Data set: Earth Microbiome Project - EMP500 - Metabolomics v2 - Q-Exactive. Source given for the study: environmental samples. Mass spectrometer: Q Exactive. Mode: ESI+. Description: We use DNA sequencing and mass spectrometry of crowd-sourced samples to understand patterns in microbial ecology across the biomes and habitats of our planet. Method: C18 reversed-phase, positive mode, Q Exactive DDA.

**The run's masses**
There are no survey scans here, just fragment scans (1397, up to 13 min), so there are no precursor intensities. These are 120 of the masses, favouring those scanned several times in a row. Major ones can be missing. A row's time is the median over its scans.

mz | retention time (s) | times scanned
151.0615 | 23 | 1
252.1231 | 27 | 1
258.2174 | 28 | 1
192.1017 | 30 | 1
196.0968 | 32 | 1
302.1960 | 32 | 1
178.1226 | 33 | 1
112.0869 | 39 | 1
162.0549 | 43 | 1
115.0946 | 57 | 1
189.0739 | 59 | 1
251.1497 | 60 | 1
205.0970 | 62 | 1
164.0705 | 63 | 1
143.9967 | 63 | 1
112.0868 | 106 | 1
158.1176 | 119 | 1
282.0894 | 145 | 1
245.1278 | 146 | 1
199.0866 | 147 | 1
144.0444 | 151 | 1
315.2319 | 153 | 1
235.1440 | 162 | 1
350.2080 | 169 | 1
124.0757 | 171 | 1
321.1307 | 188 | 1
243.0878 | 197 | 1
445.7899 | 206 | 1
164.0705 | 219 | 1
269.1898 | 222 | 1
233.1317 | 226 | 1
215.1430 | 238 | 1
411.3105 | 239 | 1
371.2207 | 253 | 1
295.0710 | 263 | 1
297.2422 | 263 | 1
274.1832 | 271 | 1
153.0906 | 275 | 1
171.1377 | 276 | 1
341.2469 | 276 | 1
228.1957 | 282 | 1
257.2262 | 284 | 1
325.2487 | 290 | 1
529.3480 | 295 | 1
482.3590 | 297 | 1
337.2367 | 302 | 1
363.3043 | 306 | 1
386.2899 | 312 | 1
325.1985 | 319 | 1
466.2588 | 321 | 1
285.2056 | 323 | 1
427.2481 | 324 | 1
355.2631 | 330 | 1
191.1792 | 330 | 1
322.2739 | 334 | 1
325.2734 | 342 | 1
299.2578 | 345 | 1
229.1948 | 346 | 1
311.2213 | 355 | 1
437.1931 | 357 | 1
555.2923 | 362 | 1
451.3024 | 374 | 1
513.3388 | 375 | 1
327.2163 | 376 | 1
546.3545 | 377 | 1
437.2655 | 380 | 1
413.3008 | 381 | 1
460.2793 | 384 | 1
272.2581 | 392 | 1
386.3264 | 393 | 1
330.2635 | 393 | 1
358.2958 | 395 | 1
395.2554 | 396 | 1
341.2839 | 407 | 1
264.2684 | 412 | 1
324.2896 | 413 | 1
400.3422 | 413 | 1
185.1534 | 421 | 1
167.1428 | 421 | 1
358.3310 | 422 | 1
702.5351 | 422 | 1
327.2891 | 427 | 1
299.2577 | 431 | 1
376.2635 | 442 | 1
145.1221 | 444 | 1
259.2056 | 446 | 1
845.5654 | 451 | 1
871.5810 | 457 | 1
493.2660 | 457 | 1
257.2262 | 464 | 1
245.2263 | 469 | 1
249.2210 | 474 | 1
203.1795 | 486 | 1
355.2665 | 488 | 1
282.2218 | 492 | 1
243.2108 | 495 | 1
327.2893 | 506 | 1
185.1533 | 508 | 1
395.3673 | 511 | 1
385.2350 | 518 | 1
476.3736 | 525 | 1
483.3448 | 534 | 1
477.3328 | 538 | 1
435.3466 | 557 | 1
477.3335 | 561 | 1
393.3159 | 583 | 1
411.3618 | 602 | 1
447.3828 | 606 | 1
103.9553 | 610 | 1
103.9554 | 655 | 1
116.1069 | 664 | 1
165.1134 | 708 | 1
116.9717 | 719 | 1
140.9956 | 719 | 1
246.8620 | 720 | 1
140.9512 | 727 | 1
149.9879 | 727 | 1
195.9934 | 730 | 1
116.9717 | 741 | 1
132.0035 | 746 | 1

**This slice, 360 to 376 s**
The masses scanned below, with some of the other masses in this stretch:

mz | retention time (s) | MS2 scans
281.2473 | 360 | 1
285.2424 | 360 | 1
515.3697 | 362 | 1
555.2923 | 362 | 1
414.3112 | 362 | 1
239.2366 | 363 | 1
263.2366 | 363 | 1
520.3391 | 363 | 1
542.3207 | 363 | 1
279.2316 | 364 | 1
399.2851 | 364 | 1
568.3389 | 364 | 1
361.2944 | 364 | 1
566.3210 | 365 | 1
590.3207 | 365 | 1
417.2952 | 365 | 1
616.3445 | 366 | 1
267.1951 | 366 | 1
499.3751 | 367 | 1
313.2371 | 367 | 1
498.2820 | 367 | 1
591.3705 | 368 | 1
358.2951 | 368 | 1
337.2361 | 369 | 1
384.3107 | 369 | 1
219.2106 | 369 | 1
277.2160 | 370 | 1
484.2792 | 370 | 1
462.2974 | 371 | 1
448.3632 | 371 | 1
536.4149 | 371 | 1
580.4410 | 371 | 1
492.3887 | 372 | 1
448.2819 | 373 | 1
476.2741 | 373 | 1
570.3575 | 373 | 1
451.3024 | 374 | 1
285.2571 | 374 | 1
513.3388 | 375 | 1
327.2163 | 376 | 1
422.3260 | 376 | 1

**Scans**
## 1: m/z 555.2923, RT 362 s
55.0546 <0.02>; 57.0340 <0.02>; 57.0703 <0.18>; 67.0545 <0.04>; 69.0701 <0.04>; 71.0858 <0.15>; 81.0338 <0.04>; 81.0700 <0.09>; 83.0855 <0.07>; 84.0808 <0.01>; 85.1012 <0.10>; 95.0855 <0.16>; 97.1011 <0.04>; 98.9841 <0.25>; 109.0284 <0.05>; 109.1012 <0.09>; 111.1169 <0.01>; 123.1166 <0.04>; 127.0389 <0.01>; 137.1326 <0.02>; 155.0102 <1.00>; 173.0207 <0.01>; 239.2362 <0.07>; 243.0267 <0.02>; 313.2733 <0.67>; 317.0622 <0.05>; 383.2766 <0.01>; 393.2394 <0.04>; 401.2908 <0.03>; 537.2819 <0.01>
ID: Probably LPI 16:0, C25H49O12P, as [M+H-H2O]+. Estimated probability 0.83.
Peaks:
393.2394 C19H38O6P+
317.0622 C9H18O10P+
313.2733 C19H37O3+
239.2362 C16H31O+
155.0102 C3H8O5P+
123.1166 C9H15+
109.1012 C8H13+
109.0284 C6H5O2+
98.9841 H4O4P+
97.1011 C7H13+
95.0855 C7H11+
85.1012 C6H13+
83.0855 C6H11+
81.0700 C6H9+
81.0338 C5H5O+
71.0858 C5H11+
69.0701 C5H9+
67.0545 C5H7+
57.0703 C4H9+

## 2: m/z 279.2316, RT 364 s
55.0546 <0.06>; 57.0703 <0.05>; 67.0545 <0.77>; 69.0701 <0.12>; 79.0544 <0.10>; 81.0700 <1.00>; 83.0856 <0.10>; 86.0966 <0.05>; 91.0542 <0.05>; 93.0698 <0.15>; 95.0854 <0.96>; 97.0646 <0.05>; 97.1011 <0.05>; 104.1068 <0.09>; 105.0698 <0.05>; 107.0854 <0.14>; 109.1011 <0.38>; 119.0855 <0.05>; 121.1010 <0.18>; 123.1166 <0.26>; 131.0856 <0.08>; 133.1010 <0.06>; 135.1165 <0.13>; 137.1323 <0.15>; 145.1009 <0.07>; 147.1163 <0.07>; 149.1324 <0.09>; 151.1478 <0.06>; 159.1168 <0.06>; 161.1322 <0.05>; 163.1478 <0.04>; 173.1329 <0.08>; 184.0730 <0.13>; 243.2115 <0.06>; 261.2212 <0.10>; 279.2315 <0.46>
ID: Ion formula C18H31O2+; adduct and structure open. Estimated probability 1.00. Class: Fatty Acyls.
Peaks:
279.2315 precursor
261.2212 C18H29O+ (H2O lost)
243.2115 C18H27+ (2 H2O lost)
161.1322 C12H17+
151.1478 C11H19+
149.1324 C11H17+
147.1163 C11H15+
145.1009 C11H13+
137.1323 C10H17+
135.1165 C10H15+
133.1010 C10H13+
131.0856 C10H11+
123.1166 C9H15+
119.0855 C9H11+
109.1011 C8H13+
107.0854 C8H11+
105.0698 C8H9+
97.1011 C7H13+
97.0646 C6H9O+
95.0854 C7H11+
93.0698 C7H9+
91.0542 C7H7+
83.0856 C6H11+
81.0700 C6H9+
79.0544 C6H7+
69.0701 C5H9+
67.0545 C5H7+
57.0703 C4H9+
55.0546 C4H7+

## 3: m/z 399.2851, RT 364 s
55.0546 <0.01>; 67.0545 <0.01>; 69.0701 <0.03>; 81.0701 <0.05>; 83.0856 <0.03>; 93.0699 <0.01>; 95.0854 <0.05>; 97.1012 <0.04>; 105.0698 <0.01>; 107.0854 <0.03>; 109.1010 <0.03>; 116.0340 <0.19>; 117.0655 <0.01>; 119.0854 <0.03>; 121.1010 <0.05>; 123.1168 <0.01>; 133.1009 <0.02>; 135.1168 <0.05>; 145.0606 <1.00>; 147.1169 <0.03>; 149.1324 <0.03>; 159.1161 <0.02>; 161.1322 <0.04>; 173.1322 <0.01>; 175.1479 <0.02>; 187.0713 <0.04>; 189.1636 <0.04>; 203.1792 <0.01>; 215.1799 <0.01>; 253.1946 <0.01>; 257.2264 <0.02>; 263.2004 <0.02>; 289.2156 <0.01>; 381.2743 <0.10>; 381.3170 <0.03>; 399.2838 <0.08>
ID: Ion formula C21H39N2O5+; adduct and structure open. Estimated probability 0.92. Class: Carboxylic acids and derivatives.
Peaks:
399.2838 precursor
381.2743 C21H37N2O4+ (H2O lost)
145.0606 C5H9N2O3+
135.1168 C10H15+
116.0340 C4H6NO3+
95.0854 C7H11+
81.0701 C6H9+

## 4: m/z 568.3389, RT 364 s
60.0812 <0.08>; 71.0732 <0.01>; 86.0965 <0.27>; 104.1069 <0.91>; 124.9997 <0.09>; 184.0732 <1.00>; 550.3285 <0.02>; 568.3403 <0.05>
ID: Fragments are those of a lysophosphatidylcholine. Mass fits LPC 22:6, C30H50NO7P, as [M+H]+.
Peaks:
568.3403 precursor
184.0732 C5H15NO4P+
124.9997 C2H6O4P+
104.1069 C5H14NO+
86.0965 C5H12N+
60.0812 C3H10N+

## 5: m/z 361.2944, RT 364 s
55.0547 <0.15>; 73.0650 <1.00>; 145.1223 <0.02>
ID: Ion formula C20H41O5+; adduct and structure open. Estimated probability 0.98.
Peaks:
73.0650 C4H9O+
55.0547 C4H7+

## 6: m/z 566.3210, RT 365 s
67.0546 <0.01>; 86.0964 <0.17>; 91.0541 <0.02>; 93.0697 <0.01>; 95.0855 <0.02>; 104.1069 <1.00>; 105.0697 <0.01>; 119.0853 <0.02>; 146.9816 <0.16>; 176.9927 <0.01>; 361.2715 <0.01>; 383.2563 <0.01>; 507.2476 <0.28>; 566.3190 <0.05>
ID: A weak lead: LPC 20:4, C28H50NO7P, [M+Na]+. Estimated probability 0.54.
Peaks:
566.3190 precursor
507.2476 C25H41NaO7P+ (C3H9N lost)
146.9816 C2H5NaO4P+
104.1069 C5H14NO+
86.0964 C5H12N+

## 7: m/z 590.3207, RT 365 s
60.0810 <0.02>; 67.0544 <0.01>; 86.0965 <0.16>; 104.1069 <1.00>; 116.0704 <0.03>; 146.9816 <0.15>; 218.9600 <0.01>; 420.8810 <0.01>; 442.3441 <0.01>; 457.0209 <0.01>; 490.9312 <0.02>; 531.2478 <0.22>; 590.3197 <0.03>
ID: Elutes with scan 4, and the two masses fit one molecule, C30H50NO7P, as [M+H]+ there and [M+Na]+ here. A weak lead: LPC 22:6, C30H50NO7P, [M+Na]+. Estimated probability 0.68.
Peaks:
590.3197 precursor
531.2478 C27H41NaO7P+ (C3H9N lost)
146.9816 C2H5NaO4P+
104.1069 C5H14NO+
86.0965 C5H12N+

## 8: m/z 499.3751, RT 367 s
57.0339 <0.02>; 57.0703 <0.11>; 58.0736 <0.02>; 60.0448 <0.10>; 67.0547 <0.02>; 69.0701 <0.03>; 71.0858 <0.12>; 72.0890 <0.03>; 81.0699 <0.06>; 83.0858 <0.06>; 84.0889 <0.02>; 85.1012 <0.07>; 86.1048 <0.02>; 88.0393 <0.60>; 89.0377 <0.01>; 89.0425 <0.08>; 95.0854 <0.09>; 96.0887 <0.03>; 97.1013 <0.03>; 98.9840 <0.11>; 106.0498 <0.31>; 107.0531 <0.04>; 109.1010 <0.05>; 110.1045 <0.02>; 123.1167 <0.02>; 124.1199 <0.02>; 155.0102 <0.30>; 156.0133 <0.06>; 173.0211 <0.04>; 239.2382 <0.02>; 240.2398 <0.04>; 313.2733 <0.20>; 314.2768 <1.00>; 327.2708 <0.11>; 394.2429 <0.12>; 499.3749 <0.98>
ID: Fragments with one fitting formula: 109.1010 C8H13+, 106.0498 C3H8NO3+, 95.0854 C7H11+, 88.0393 C3H6NO2+, 85.1012 C6H13+, 83.0858 C6H11+, 81.0699 C6H9+, 71.0858 C5H11+, 60.0448 C2H6NO+, 57.0703 C4H9+. No confident formula. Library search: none.

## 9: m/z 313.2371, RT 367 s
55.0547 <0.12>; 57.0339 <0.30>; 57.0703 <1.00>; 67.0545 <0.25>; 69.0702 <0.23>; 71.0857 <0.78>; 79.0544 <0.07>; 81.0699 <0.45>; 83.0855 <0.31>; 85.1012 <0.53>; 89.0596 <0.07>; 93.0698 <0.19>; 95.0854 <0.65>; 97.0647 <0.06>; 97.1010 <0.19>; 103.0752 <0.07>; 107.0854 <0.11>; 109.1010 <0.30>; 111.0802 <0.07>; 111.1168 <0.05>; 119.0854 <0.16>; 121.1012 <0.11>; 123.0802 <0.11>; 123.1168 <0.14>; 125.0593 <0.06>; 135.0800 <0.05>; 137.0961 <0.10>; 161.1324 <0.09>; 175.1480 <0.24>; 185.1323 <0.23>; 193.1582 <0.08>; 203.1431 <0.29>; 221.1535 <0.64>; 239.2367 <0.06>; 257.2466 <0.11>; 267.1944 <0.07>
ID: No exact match. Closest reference: MG 12:0 ([M+H-H2O]+ 257.2111), shifted by +56.0262 (+C3H4O). Ion formula C18H33O4+. The link is tentative.
Peaks:
137.0961 C9H13O+
135.0800 C9H11O+
123.1168 C9H15+
123.0802 C8H11O+
119.0854 C9H11+
111.0802 C7H11O+
109.1010 C8H13+
107.0854 C8H11+
103.0752 C5H11O2+
97.1010 C7H13+
97.0647 C6H9O+
95.0854 C7H11+
93.0698 C7H9+
85.1012 C6H13+
83.0855 C6H11+
81.0699 C6H9+
79.0544 C6H7+
71.0857 C5H11+
69.0702 C5H9+
67.0545 C5H7+
57.0703 C4H9+
57.0339 C3H5O+
55.0547 C4H7+

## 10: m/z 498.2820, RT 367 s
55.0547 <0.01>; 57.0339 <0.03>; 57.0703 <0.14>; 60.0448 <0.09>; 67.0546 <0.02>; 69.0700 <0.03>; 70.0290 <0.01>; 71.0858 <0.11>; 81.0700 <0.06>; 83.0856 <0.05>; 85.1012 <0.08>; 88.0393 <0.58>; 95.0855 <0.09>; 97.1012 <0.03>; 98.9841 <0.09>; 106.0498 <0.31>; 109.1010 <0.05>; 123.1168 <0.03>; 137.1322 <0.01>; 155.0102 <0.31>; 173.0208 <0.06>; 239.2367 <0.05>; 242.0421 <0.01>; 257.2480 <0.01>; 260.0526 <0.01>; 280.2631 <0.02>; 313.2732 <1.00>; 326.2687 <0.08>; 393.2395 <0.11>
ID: A weak lead: LPS 16:0, C22H44NO9P, [M+H]+. Estimated probability 0.61.
Peaks:
393.2395 C19H38O6P+
326.2687 C19H36NO3+
313.2732 C19H37O3+
239.2367 C16H31O+
173.0208 C3H10O6P+
155.0102 C3H8O5P+
109.1010 C8H13+
106.0498 C3H8NO3+
98.9841 H4O4P+
95.0855 C7H11+
88.0393 C3H6NO2+
85.1012 C6H13+
83.0856 C6H11+
81.0700 C6H9+
71.0858 C5H11+
60.0448 C2H6NO+
57.0703 C4H9+

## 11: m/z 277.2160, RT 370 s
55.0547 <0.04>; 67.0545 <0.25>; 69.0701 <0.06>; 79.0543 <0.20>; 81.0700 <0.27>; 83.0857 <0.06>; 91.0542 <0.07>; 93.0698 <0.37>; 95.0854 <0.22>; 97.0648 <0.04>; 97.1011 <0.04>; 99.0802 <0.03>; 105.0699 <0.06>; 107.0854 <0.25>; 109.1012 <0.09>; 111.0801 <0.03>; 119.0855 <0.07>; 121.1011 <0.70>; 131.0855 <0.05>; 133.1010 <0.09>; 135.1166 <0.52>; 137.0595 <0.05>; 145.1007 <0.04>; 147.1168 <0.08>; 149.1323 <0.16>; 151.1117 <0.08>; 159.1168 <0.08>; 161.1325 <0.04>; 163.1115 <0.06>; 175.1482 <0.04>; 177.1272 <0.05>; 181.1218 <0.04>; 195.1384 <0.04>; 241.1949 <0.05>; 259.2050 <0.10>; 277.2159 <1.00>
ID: Ion formula C18H29O2+; adduct and structure open. Estimated probability 1.00.
Peaks:
277.2159 precursor
259.2050 C18H27O+ (H2O lost)
241.1949 C18H25+ (2 H2O lost)
195.1384 C12H19O2+ (C6H10 lost)
181.1218 C11H17O2+ (C7H12 lost)
177.1272 C12H17O+
175.1482 C13H19+
163.1115 C11H15O+
161.1325 C12H17+
159.1168 C12H15+
151.1117 C10H15O+
149.1323 C11H17+
147.1168 C11H15+
145.1007 C11H13+
137.0595 C8H9O2+
135.1166 C10H15+
133.1010 C10H13+
131.0855 C10H11+
119.0855 C9H11+
111.0801 C7H11O+
109.1012 C8H13+
107.0854 C8H11+
105.0699 C8H9+
99.0802 C6H11O+
97.1011 C7H13+
97.0648 C6H9O+
95.0854 C7H11+
93.0698 C7H9+
91.0542 C7H7+
83.0857 C6H11+
81.0700 C6H9+
79.0543 C6H7+
69.0701 C5H9+
67.0545 C5H7+
55.0547 C4H7+

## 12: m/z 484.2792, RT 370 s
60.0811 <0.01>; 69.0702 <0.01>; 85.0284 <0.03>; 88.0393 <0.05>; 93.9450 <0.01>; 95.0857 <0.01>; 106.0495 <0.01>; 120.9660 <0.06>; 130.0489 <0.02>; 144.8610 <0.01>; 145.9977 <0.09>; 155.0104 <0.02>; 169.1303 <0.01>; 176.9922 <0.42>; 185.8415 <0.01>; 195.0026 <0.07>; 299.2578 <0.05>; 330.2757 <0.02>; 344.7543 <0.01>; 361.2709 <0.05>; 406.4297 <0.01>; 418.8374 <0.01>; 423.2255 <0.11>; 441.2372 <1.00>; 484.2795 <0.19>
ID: A weak lead: LPE O-18:3, C23H44NO6P, [M+Na]+. Estimated probability 0.61.
Peaks:
484.2795 precursor
441.2372 C21H39NaO6P+ (C2H5N lost)
423.2255 C21H37NaO5P+ (C2H7NO lost)
361.2709 C21H38NaO3+
299.2578 C18H35O3+
195.0026 C3H9NaO6P+
176.9922 C3H7NaO5P+
145.9977 C2H6NNaO3P+
88.0393 C3H6NO2+

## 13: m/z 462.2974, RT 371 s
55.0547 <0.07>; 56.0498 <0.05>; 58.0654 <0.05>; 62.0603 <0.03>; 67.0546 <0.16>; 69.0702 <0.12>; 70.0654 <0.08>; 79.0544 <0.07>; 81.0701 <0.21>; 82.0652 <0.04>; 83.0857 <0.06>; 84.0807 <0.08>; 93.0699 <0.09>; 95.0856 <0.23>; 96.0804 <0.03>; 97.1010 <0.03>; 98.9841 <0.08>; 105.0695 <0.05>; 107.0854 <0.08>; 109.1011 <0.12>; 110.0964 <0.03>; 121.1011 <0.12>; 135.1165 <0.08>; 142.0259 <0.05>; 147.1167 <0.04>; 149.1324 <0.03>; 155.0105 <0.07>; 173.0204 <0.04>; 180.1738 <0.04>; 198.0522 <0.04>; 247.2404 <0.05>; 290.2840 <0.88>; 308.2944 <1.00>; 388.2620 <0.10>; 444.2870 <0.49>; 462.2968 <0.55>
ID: Elutes with scan 12, and the two masses fit one molecule, C23H44NO6P, as [M+Na]+ there and [M+H]+ here. Probably LPE O-18:3, C23H44NO6P, as [M+H]+. Estimated probability 0.85.
Peaks:
462.2968 precursor
444.2870 C23H43NO5P+ (H2O lost)
388.2620 C20H39NO4P+ (C3H6O2 lost)
308.2944 C20H38NO+
290.2840 C20H36N+
173.0204 C3H10O6P+
155.0105 C3H8O5P+
147.1167 C11H15+
142.0259 C2H9NO4P+
135.1165 C10H15+
109.1011 C8H13+
107.0854 C8H11+
105.0695 C8H9+
98.9841 H4O4P+
95.0856 C7H11+
93.0699 C7H9+
84.0807 C5H10N+
83.0857 C6H11+
81.0701 C6H9+
79.0544 C6H7+
70.0654 C4H8N+
69.0702 C5H9+
67.0546 C5H7+
58.0654 C3H8N+
56.0498 C3H6N+
55.0547 C4H7+

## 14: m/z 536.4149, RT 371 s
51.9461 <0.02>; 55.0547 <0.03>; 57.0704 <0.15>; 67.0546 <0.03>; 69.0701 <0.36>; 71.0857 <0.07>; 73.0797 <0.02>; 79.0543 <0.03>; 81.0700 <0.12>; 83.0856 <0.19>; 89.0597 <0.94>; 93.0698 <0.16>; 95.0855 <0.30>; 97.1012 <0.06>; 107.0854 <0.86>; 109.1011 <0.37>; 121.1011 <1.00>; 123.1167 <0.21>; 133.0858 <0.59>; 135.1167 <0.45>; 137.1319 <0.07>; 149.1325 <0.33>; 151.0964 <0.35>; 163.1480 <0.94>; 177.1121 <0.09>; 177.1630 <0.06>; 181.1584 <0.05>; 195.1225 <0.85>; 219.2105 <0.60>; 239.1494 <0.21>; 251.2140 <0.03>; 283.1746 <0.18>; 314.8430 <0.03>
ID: Ion C28H58NO8+, likely [M+NH4]+ of C28H54O8; structure open. Estimated probability 0.76.
Peaks:
283.1746 C12H27O7+
239.1494 C10H23O6+
219.2105 C16H27+
195.1225 C8H19O5+
181.1584 C12H21O+
177.1630 C13H21+
163.1480 C12H19+
151.0964 C6H15O4+
149.1325 C11H17+
137.1319 C10H17+
135.1167 C10H15+
123.1167 C9H15+
109.1011 C8H13+
107.0854 C8H11+
97.1012 C7H13+
95.0855 C7H11+
93.0698 C7H9+
83.0856 C6H11+
81.0700 C6H9+
71.0857 C5H11+
69.0701 C5H9+
57.0704 C4H9+

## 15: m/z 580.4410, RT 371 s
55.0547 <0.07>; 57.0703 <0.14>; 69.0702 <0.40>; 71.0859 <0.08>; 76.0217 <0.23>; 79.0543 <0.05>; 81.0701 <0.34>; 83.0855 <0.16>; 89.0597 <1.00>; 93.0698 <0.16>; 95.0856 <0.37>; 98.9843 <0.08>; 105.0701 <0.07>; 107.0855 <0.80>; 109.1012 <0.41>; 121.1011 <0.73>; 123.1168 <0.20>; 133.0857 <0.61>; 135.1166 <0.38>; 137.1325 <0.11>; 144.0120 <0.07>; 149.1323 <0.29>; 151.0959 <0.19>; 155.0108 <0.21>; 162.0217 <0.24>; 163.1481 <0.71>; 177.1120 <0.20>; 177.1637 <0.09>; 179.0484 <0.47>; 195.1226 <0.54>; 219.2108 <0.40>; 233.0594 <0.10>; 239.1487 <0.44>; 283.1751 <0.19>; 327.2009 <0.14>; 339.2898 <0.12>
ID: Ion C30H62NO9+, likely [M+NH4]+ of C30H58O9; structure open. Estimated probability 0.71.
Peaks:
327.2009 C14H31O8+
283.1751 C12H27O7+
239.1487 C10H23O6+
219.2108 C16H27+
195.1226 C8H19O5+
179.0484 C13H7O+
177.1637 C13H21+
177.1120 C8H17O4+
163.1481 C12H19+
151.0959 C6H15O4+
149.1323 C11H17+
137.1325 C10H17+
135.1166 C10H15+
133.0857 C6H13O3+
123.1168 C9H15+
109.1012 C8H13+
107.0855 C8H11+
105.0701 C8H9+
95.0856 C7H11+
93.0698 C7H9+
89.0597 C4H9O2+
83.0855 C6H11+
81.0701 C6H9+
79.0543 C6H7+
71.0859 C5H11+
69.0702 C5H9+
57.0703 C4H9+
55.0547 C4H7+

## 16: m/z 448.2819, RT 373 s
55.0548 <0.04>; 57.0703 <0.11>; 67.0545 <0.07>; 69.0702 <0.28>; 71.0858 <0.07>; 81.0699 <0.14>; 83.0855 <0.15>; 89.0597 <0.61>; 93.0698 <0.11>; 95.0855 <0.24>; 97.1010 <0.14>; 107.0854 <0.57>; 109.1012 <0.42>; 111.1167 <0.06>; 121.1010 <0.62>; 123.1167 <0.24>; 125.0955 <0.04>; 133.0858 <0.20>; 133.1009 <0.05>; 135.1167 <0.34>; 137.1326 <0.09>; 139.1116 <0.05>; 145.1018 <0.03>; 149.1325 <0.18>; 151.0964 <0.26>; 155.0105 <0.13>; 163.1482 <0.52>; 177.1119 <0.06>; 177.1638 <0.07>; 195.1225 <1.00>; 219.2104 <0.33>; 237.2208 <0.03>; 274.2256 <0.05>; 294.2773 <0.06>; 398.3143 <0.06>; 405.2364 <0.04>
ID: Formula candidates: C22H43NO6P+, score 0.77. The first would be C22H42NO6P as [M+H]+. Under C22H43NO6P+: fragments: 219.2104 C16H27+, 177.1638 C13H21+, 163.1482 C12H19+, 155.0105 C3H8O5P+, 149.1325 C11H17+, 139.1116 C9H15O+, 137.1326 C10H17+, 135.1167 C10H15+, 133.1009 C10H13+, 125.0955 C8H13O+, 123.1167 C9H15+, 111.1167 C8H15+, 109.1012 C8H13+, 107.0854 C8H11+, 97.1010 C7H13+, 95.0855 C7H11+, 93.0698 C7H9+, 83.0855 C6H11+, 81.0699 C6H9+, 71.0858 C5H11+, 69.0702 C5H9+, 67.0545 C5H7+, 57.0703 C4H9+. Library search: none.

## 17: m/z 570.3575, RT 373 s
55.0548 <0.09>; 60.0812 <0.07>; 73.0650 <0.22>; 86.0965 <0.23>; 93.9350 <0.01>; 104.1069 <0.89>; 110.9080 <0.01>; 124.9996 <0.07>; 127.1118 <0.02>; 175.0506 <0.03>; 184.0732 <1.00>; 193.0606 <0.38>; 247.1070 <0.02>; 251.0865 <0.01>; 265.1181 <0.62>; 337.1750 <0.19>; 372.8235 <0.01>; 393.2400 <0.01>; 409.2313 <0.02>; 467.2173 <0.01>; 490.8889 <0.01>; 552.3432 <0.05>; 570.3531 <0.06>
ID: Fragments with one fitting formula: 104.1069 C5H14NO+, 86.0965 C5H12N+, 73.0650 C4H9O+, 60.0812 C3H10N+. Often a marker: 104.1069 (choline); isomers are possible. No confident formula. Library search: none.

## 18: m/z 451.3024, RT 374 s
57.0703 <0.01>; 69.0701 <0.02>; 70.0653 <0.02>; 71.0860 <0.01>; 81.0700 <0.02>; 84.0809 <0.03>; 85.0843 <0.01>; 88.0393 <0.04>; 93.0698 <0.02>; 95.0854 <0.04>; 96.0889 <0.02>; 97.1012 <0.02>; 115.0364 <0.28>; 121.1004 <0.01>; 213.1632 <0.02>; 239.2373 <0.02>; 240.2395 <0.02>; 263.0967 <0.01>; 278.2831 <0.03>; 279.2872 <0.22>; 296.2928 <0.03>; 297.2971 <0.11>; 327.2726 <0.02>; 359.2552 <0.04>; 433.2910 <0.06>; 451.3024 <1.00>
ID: Precursor loses H2O to 433.2910. Fragments with one fitting formula: 97.1012 C7H13+, 95.0854 C7H11+, 93.0698 C7H9+, 88.0393 C3H6NO2+, 84.0809 C5H10N+, 81.0700 C6H9+, 70.0653 C4H8N+, 69.0701 C5H9+. No confident formula. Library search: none.

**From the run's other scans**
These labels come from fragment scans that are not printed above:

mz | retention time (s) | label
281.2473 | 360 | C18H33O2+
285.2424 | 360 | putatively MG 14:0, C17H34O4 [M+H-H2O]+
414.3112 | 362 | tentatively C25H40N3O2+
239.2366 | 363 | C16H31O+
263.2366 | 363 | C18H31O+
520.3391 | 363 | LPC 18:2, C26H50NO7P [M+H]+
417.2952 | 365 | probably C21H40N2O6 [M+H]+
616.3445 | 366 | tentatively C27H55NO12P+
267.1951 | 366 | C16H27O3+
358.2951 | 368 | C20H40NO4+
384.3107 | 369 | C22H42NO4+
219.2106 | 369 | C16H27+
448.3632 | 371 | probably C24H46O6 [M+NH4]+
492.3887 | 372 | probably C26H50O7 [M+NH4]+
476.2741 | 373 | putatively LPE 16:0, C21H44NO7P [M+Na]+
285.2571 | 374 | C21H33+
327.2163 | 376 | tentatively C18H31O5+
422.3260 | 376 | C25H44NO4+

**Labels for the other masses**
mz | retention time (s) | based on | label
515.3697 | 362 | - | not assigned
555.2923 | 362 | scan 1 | likely LPI 16:0, C25H49O12P [M+H-H2O]+
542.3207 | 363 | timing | probably [M+Na]+ of the molecule that gives 520.3391 (LPC 18:2)
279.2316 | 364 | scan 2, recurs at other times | C18H31O2+ (perhaps background, or a peak's tail)
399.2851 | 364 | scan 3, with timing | probably [M+H-H2O]+ of the molecule that gives 417.2952 (C21H40N2O6)
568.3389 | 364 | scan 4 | LPC 22:6, C30H50NO7P [M+H]+
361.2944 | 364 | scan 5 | C20H41O5+
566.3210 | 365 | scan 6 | tentatively LPC 20:4, C28H50NO7P [M+Na]+
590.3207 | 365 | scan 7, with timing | probably [M+Na]+ of the molecule that gives 568.3389 (LPC 22:6)
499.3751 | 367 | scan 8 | not assigned
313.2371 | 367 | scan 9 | C18H33O4+
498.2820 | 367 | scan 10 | tentatively LPS 16:0, C22H44NO9P [M+H]+
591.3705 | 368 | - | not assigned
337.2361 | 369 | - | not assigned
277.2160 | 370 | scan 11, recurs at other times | C18H29O2+ (perhaps background, or a peak's tail)
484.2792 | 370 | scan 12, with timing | probably [M+Na]+ of the molecule that gives 462.2974 (likely LPE O-18:3)
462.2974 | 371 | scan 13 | likely LPE O-18:3, C23H44NO6P [M+H]+
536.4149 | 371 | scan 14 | probably C28H54O8 [M+NH4]+
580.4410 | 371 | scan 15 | probably C30H58O9 [M+NH4]+
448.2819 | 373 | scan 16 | not assigned
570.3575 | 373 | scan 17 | not assigned
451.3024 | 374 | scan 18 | not assigned
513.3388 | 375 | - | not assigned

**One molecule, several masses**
- At 363 s, 2 masses probably come from one molecule, LPC 18:2 (C26H50NO7P): 520.3391 [M+H]+ and 542.3207 [M+Na]+.
- At 364 s, 2 masses probably come from one molecule, LPC 22:6 (C30H50NO7P): 568.3389 [M+H]+ and 590.3207 [M+Na]+.
- At 365 s, 2 masses probably come from one molecule, C21H40N2O6: 417.2952 [M+H]+ and 399.2851 [M+H-H2O]+.
- At 371 s, 2 masses probably come from one molecule, likely LPE O-18:3 (C23H44NO6P): 462.2974 [M+H]+ and 484.2792 [M+Na]+.